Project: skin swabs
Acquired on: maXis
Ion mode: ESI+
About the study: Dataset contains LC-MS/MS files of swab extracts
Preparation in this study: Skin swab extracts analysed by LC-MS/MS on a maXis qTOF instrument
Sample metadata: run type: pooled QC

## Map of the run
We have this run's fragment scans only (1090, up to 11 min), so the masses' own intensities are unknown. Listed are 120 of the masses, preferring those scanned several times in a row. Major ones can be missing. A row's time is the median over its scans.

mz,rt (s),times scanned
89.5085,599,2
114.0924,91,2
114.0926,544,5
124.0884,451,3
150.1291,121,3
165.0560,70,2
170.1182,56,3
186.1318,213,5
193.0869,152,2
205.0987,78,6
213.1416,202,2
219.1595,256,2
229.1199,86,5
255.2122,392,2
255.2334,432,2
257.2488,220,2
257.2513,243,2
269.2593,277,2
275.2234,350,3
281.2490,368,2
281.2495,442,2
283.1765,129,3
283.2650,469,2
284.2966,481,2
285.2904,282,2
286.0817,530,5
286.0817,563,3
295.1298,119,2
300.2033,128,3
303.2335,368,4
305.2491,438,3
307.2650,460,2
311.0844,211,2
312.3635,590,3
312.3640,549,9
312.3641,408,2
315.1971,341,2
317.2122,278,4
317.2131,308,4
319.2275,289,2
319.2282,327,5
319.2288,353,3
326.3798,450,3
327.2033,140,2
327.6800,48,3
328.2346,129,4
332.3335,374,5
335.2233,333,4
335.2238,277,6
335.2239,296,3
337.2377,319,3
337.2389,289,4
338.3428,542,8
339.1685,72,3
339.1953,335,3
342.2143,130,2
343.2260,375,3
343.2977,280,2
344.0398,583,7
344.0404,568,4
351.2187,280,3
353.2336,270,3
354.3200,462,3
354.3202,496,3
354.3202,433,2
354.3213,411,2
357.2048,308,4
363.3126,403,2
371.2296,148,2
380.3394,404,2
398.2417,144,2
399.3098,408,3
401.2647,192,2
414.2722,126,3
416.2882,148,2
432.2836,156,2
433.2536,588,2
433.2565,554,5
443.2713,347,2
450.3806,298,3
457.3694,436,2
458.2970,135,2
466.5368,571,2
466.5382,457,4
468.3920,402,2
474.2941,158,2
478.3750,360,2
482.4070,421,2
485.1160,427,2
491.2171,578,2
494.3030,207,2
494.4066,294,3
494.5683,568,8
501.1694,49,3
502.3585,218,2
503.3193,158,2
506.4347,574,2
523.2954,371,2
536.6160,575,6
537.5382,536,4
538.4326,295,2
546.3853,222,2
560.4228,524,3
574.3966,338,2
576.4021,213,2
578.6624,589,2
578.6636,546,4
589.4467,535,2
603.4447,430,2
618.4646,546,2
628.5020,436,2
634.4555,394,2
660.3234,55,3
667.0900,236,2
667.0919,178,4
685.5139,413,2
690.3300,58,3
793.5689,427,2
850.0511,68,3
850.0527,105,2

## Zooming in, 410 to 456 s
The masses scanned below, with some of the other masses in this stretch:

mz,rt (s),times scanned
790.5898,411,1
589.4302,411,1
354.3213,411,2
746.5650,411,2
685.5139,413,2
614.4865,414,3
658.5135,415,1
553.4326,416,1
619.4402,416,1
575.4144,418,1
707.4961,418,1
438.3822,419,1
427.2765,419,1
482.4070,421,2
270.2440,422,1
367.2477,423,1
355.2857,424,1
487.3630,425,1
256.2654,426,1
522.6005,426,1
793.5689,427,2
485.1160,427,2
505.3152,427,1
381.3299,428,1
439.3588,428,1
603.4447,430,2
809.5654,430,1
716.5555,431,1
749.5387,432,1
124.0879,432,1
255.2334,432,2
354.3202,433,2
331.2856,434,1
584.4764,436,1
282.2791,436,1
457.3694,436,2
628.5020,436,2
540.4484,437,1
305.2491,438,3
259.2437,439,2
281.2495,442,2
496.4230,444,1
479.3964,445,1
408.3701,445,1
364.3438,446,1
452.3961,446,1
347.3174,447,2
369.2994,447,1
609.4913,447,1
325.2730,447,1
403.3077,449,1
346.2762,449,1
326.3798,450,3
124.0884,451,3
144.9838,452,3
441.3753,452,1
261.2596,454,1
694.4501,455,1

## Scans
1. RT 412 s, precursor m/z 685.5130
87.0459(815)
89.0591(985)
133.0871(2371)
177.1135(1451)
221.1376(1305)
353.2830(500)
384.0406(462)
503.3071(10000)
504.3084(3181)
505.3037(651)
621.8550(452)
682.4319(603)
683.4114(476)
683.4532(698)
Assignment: Ion C35H73O12+, likely [M+H]+ of C35H72O12; structure open. (p = 0.82). Class: Organooxygen compounds.
Structure candidates for C35H72O12 [M+H]+, most likely first: CCCCCCCCCCCCCOCCOCCOCCOCCOCCOCCOCCOCCOCCOCCOCCO (13%); CCCCCCCCCCCC(C)OCCOCCOCCOCCOCCOCCOCCOCCOCCOCCOCCO (in silico) (8%); something else (79%)
Peak formulas, by exact mass: 87.0459 C4H7O2+; 89.0591 C4H9O2+; 133.0871 C6H13O3+; 177.1135 C8H17O4+; 221.1376 C10H21O5+; 353.2830 C25H37O+; 503.3071 C22H47O12+

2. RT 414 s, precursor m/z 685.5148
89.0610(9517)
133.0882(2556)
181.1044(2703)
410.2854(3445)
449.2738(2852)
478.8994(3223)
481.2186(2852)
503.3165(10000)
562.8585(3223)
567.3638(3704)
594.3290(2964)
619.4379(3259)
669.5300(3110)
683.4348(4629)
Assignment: Ion formula probably C35H73O12+. This scan alone may not settle the call. Much of the strong signal is not assigned to this ion.

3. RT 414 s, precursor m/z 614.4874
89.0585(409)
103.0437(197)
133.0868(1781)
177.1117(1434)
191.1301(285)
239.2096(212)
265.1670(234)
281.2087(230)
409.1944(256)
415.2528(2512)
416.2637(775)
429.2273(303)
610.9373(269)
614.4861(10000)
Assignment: Ion formula probably C31H68NO10+. This ion alone may not settle the call. (p = 0.71).
Peak formulas, by exact mass: 89.0585 C4H9O2+; 133.0868 C6H13O3+; 177.1117 C8H17O4+; 281.2087 C17H29O3+; 415.2528 C18H39O10+; 614.4861 C31H68NO10+ precursor

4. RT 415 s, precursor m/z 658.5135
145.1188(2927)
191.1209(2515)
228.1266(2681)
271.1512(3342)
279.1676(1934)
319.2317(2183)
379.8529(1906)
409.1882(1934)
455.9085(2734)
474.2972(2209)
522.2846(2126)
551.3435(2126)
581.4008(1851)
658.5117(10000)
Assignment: Ion formula probably C33H72NO11+. This scan alone may not settle the call. Much of the strong signal is not assigned to this ion.

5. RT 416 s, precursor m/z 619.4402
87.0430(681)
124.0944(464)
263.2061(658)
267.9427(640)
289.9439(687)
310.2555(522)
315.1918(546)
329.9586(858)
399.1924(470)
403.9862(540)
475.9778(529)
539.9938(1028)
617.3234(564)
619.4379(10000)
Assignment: Ion formula probably C31H64NaO10+. This ion alone may not settle the call.

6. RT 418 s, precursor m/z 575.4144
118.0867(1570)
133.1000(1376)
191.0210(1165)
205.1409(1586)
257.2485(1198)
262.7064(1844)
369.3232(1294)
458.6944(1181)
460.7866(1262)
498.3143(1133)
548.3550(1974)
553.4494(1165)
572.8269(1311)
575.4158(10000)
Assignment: Ion formula probably C29H60NaO9+. This ion alone may not settle the call.

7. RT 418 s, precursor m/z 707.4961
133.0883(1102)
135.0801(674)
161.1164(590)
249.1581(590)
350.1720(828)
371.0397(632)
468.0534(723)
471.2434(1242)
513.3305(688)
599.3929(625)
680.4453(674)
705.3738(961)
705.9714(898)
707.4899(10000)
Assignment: Elutes with scan 1, and the two masses fit one molecule, C35H72O12, as [M+H]+ there and [M+Na]+ here. That would make the ion C35H72NaO12+.

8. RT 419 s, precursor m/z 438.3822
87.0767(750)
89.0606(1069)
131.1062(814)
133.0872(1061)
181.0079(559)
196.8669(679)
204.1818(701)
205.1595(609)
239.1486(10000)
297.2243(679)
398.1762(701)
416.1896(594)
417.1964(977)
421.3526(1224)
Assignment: Ion formula probably C23H52NO6+. This ion alone may not settle the call. (p = 0.75).
Peak formulas, by exact mass: 131.1062 C7H15O2+; 205.1595 C14H21O+; 239.1486 C10H23O6+; 421.3526 C23H49O6+ (NH3 lost)

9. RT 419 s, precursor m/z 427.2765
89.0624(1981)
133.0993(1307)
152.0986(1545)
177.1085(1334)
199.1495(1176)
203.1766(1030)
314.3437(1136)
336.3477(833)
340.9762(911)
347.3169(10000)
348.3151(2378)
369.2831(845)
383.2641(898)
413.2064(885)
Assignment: [M+H]+ of C20H42O7S; a weak lead is 2-[2-(2-tetradecoxyethoxy)ethoxy]ethyl hydrogen sulfate, CCCCCCCCCCCCCCOCCOCCOCCOS(=O)(=O)O or something close to it. This scan alone may not settle the call. (p = 0.51).
Peak formulas, by exact mass: 133.0993 C10H13+; 347.3169 C20H43O4+ (SO3 lost)

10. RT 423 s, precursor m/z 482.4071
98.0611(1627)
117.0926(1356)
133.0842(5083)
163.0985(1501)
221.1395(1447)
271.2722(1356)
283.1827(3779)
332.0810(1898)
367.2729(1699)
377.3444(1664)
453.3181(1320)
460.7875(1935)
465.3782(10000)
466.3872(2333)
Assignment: Ion formula C25H56NO7+; adduct and structure open. This scan alone may not settle the call.

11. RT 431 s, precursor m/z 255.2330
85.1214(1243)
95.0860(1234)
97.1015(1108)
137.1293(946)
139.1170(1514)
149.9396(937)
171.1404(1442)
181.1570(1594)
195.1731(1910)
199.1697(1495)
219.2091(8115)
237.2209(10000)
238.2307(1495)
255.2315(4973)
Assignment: Ion formula C16H31O2+; adduct and structure open. (p = 0.99).
Peak formulas, by exact mass: 95.0860 C7H11+; 97.1015 C7H13+; 181.1570 C12H21O+ (C4H10O lost); 195.1731 C13H23O+ (C3H8O lost); 199.1697 C12H23O2+ (C4H8 lost); 219.2091 C16H27+ (2 H2O lost); 237.2209 C16H29O+ (H2O lost); 255.2315 C16H31O2+ precursor

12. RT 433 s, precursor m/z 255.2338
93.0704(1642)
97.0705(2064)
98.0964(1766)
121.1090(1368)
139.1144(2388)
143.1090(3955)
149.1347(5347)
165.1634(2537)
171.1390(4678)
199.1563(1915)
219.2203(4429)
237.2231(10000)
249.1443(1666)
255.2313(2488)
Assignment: Ion formula probably C16H31O2+. Much of the strong signal is not assigned to this ion.

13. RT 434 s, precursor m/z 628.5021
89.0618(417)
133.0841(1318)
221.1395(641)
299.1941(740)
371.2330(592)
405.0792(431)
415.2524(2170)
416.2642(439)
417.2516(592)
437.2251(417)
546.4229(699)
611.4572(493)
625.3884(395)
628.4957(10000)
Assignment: Ion formula probably C32H70NO10+.

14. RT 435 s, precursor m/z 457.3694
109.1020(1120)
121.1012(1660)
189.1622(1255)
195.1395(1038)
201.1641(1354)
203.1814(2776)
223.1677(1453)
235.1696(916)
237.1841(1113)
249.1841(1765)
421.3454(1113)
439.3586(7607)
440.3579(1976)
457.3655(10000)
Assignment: Ion formula C30H49O3+; adduct and structure open. (p = 1.00).
Peak formulas, by exact mass: 109.1020 C8H13+; 121.1012 C9H13+; 189.1622 C14H21+; 195.1395 C12H19O2+; 201.1641 C15H21+; 203.1814 C15H23+; 223.1677 C14H23O2+; 235.1696 C15H23O2+; 237.1841 C15H25O2+; 249.1841 C16H25O2+; 421.3454 C30H45O+ (2 H2O lost); 439.3586 C30H47O2+ (H2O lost); 457.3655 C30H49O3+ precursor

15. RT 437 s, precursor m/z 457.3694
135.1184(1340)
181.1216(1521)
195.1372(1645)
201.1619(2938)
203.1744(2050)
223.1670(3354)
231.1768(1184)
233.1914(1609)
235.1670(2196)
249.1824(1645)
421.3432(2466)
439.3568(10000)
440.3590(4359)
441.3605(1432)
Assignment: Losses from the precursor: H2O to 439.3568. Formula candidates: C30H49O3+ 0.87. Assuming C30H49O3+: peaks explained: 439.3568 C30H47O2+, 421.3432 C30H45O+, 249.1824 C16H25O2+, 235.1670 C15H23O2+, 233.1914 C16H25O+, 223.1670 C14H23O2+, 201.1619 C15H21+, 195.1372 C12H19O2+, 181.1216 C11H17O2+, 135.1184 C10H15+. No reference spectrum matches.

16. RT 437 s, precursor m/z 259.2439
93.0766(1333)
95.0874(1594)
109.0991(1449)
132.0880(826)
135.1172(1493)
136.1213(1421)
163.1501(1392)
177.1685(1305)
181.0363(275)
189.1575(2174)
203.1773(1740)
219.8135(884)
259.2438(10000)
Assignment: Ion formula C19H31+; adduct and structure open. This scan alone may not settle the call.

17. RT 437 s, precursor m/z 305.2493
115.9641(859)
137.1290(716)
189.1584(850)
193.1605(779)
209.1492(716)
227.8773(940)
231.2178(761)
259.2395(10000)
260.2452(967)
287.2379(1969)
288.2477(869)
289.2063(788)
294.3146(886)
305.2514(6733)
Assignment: Losses from the precursor: H2O to 287.2379. Formula candidates: C20H33O2+ 0.73. If right, neutral C20H32O2, [M+H]+. Assuming C20H33O2+: fragment formulas: 287.2379 C20H31O+, 259.2395 C19H31+, 193.1605 C13H21O+. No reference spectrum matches.

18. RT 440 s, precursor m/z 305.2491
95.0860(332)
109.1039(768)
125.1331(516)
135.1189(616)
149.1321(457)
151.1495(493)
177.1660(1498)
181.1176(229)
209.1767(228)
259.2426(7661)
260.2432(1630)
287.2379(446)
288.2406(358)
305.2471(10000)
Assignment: Ion formula C20H33O2+; adduct and structure open. This scan alone may not settle the call. (p = 0.97).
Structure candidates for C20H32O2 [M+H]+, most likely first: Dihydroisopimaric acid, CCC1(C)CCC2C(=CCC3C(C)(C(=O)O)CCCC23C)C1 (18%); 8(14)-Abietenic acid, CC(C)C1C=C2CCC3C(C)(C(=O)O)CCCC3(C)C2CC1 (4%); something else (78%)
Peak formulas, by exact mass: 95.0860 C7H11+; 125.1331 C9H17+; 149.1321 C11H17+; 151.1495 C11H19+; 259.2426 C19H31+ (CH2O2 lost); 287.2379 C20H31O+ (H2O lost); 305.2471 C20H33O2+ precursor

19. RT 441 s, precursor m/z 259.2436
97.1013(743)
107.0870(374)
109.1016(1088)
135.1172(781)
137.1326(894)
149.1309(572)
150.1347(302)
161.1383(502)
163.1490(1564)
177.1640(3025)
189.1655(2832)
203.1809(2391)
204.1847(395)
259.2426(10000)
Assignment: Ion formula C19H31+; adduct and structure open. (p = 1.00).
Peak formulas, by exact mass: 97.1013 C7H13+; 107.0870 C8H11+; 109.1016 C8H13+; 135.1172 C10H15+; 137.1326 C10H17+; 149.1309 C11H17+; 163.1490 C12H19+ (C7H12 lost); 177.1640 C13H21+ (C6H10 lost); 189.1655 C14H21+ (C5H10 lost); 203.1809 C15H23+ (C4H8 lost); 259.2426 C19H31+ precursor

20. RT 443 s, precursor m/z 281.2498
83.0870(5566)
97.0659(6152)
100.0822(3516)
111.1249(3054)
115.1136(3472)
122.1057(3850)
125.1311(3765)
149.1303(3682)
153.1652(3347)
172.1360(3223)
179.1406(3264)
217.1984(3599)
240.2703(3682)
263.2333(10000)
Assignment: Ion formula probably C18H33O2+. This scan alone may not settle the call. Much of the strong signal is not assigned to this ion.

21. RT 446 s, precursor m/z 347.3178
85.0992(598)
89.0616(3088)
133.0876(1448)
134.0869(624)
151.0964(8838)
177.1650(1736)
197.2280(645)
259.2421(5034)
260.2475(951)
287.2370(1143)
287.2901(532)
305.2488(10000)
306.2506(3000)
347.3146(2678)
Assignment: Ion C20H43O4+, likely [M+H]+ of C20H42O4; structure open.

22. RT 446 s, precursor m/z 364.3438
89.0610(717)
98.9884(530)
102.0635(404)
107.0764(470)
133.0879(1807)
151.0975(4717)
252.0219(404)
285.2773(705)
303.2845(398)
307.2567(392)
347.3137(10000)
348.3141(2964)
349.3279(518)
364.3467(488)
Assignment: Appears at about the same time as scan 21, and together they fit one molecule, C20H42O4, as [M+H]+ there and [M+NH4]+ here. That would make the ion C20H46NO4+.
Peak formulas, by exact mass: 151.0975 C6H15O4+; 285.2773 C18H37O2+; 347.3137 C20H43O4+ (NH3 lost); 348.3141 C19H42NO4+ (CH4 lost)

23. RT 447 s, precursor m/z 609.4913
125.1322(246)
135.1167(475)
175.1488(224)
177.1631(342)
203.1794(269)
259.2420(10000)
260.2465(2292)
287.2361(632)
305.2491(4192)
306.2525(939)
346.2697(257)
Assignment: Ion formula C40H65O4+; adduct and structure open. (p = 0.95).
Peak formulas, by exact mass: 135.1167 C10H15+; 259.2420 C19H31+; 287.2361 C20H31O+; 305.2491 C20H33O2+

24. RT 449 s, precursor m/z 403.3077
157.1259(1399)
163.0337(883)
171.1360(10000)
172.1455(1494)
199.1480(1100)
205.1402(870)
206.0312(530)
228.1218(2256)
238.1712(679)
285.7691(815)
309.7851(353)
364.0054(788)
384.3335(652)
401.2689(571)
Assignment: Ion formula probably C22H43O6+. This scan alone may not settle the call. (p = 0.71).
Structure candidates for C22H42O6 [M+H]+, most likely first: Triethylene glycol bis(2-ethylhexanoate), CCCCC(CC)C(=O)OCCOCCOCCOC(=O)C(CC)CCCC (11%); something else (89%)
Peak formulas, by exact mass: 171.1360 C10H19O2+; 199.1480 C15H19+

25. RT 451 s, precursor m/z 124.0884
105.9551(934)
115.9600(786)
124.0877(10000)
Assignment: Ion formula probably C6H10N3+. This scan alone may not settle the call.

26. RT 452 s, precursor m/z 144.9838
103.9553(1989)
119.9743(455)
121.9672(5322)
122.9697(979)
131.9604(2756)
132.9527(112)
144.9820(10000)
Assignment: Ion formula probably C5H2N2NaS+. This scan alone may not settle the call. Much of the strong signal is not assigned to this ion.

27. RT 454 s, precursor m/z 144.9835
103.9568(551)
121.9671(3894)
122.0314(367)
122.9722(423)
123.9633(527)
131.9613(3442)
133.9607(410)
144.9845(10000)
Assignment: Ion formula probably C5H2N2NaS+. This scan alone may not settle the call.

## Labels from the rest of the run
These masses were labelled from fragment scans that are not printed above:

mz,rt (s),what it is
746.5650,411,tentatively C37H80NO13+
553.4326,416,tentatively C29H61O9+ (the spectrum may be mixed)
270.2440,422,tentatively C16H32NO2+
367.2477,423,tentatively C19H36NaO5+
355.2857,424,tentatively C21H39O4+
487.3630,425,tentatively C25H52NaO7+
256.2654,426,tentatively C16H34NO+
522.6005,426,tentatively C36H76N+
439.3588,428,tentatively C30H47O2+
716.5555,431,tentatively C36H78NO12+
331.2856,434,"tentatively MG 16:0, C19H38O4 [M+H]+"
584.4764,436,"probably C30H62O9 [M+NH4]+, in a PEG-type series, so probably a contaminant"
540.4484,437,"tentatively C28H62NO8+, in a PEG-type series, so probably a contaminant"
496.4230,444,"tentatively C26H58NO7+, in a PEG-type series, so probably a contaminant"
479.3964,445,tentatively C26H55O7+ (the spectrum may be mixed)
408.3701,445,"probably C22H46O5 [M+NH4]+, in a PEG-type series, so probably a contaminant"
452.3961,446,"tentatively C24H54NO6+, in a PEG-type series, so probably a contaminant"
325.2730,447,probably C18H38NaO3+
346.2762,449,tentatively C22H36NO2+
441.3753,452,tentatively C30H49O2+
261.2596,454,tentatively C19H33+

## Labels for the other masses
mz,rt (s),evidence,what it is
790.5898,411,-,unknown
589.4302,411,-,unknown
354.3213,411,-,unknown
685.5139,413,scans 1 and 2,probably C35H72O12 [M+H]+
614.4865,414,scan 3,tentatively C31H68NO10+
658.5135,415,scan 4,tentatively C33H72NO11+ (the spectrum may be mixed)
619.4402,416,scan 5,tentatively C31H64NaO10+
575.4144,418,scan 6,tentatively C29H60NaO9+
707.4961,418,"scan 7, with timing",probably [M+Na]+ of the molecule that gives 685.5139 (C35H72O12)
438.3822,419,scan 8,tentatively C23H52NO6+
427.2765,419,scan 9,"tentatively 2-[2-(2-tetradecoxyethoxy)ethoxy]ethyl hydrogen sulfate or an isomer, C20H42O7S [M+H]+, usually a lab contaminant"
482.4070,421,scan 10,probably C25H56NO7+
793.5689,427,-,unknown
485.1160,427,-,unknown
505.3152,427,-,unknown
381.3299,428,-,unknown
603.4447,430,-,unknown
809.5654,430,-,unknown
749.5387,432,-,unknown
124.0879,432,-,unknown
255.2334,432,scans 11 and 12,C16H31O2+
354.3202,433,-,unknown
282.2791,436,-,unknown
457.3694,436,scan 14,C30H49O3+
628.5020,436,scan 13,"tentatively C32H70NO10+, in a PEG-type series, so probably a contaminant"
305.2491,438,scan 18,probably C20H33O2+
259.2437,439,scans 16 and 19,probably C19H31+
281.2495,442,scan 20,tentatively C18H33O2+ (the spectrum may be mixed)
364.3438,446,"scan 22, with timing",probably [M+NH4]+ of the molecule that gives 347.3174 (C20H42O4)
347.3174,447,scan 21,probably C20H42O4 [M+H]+
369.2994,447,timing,probably [M+Na]+ of the molecule that gives 347.3174 (C20H42O4)
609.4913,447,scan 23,C40H65O4+
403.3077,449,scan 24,tentatively C22H43O6+
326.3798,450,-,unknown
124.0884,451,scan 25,tentatively C6H10N3+
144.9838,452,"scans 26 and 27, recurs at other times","tentatively C5H2N2NaS+ (the spectrum may be mixed) (perhaps background, or a peak's tail)"
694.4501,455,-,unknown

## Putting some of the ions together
- At 413 s, 2 masses probably come from one molecule, C35H72O12: 685.5139 [M+H]+ and 707.4961 [M+Na]+.
- At 447 s, 3 masses probably come from one molecule, C20H42O4: 347.3174 [M+H]+, 369.2994 [M+Na]+ and 364.3438 [M+NH4]+.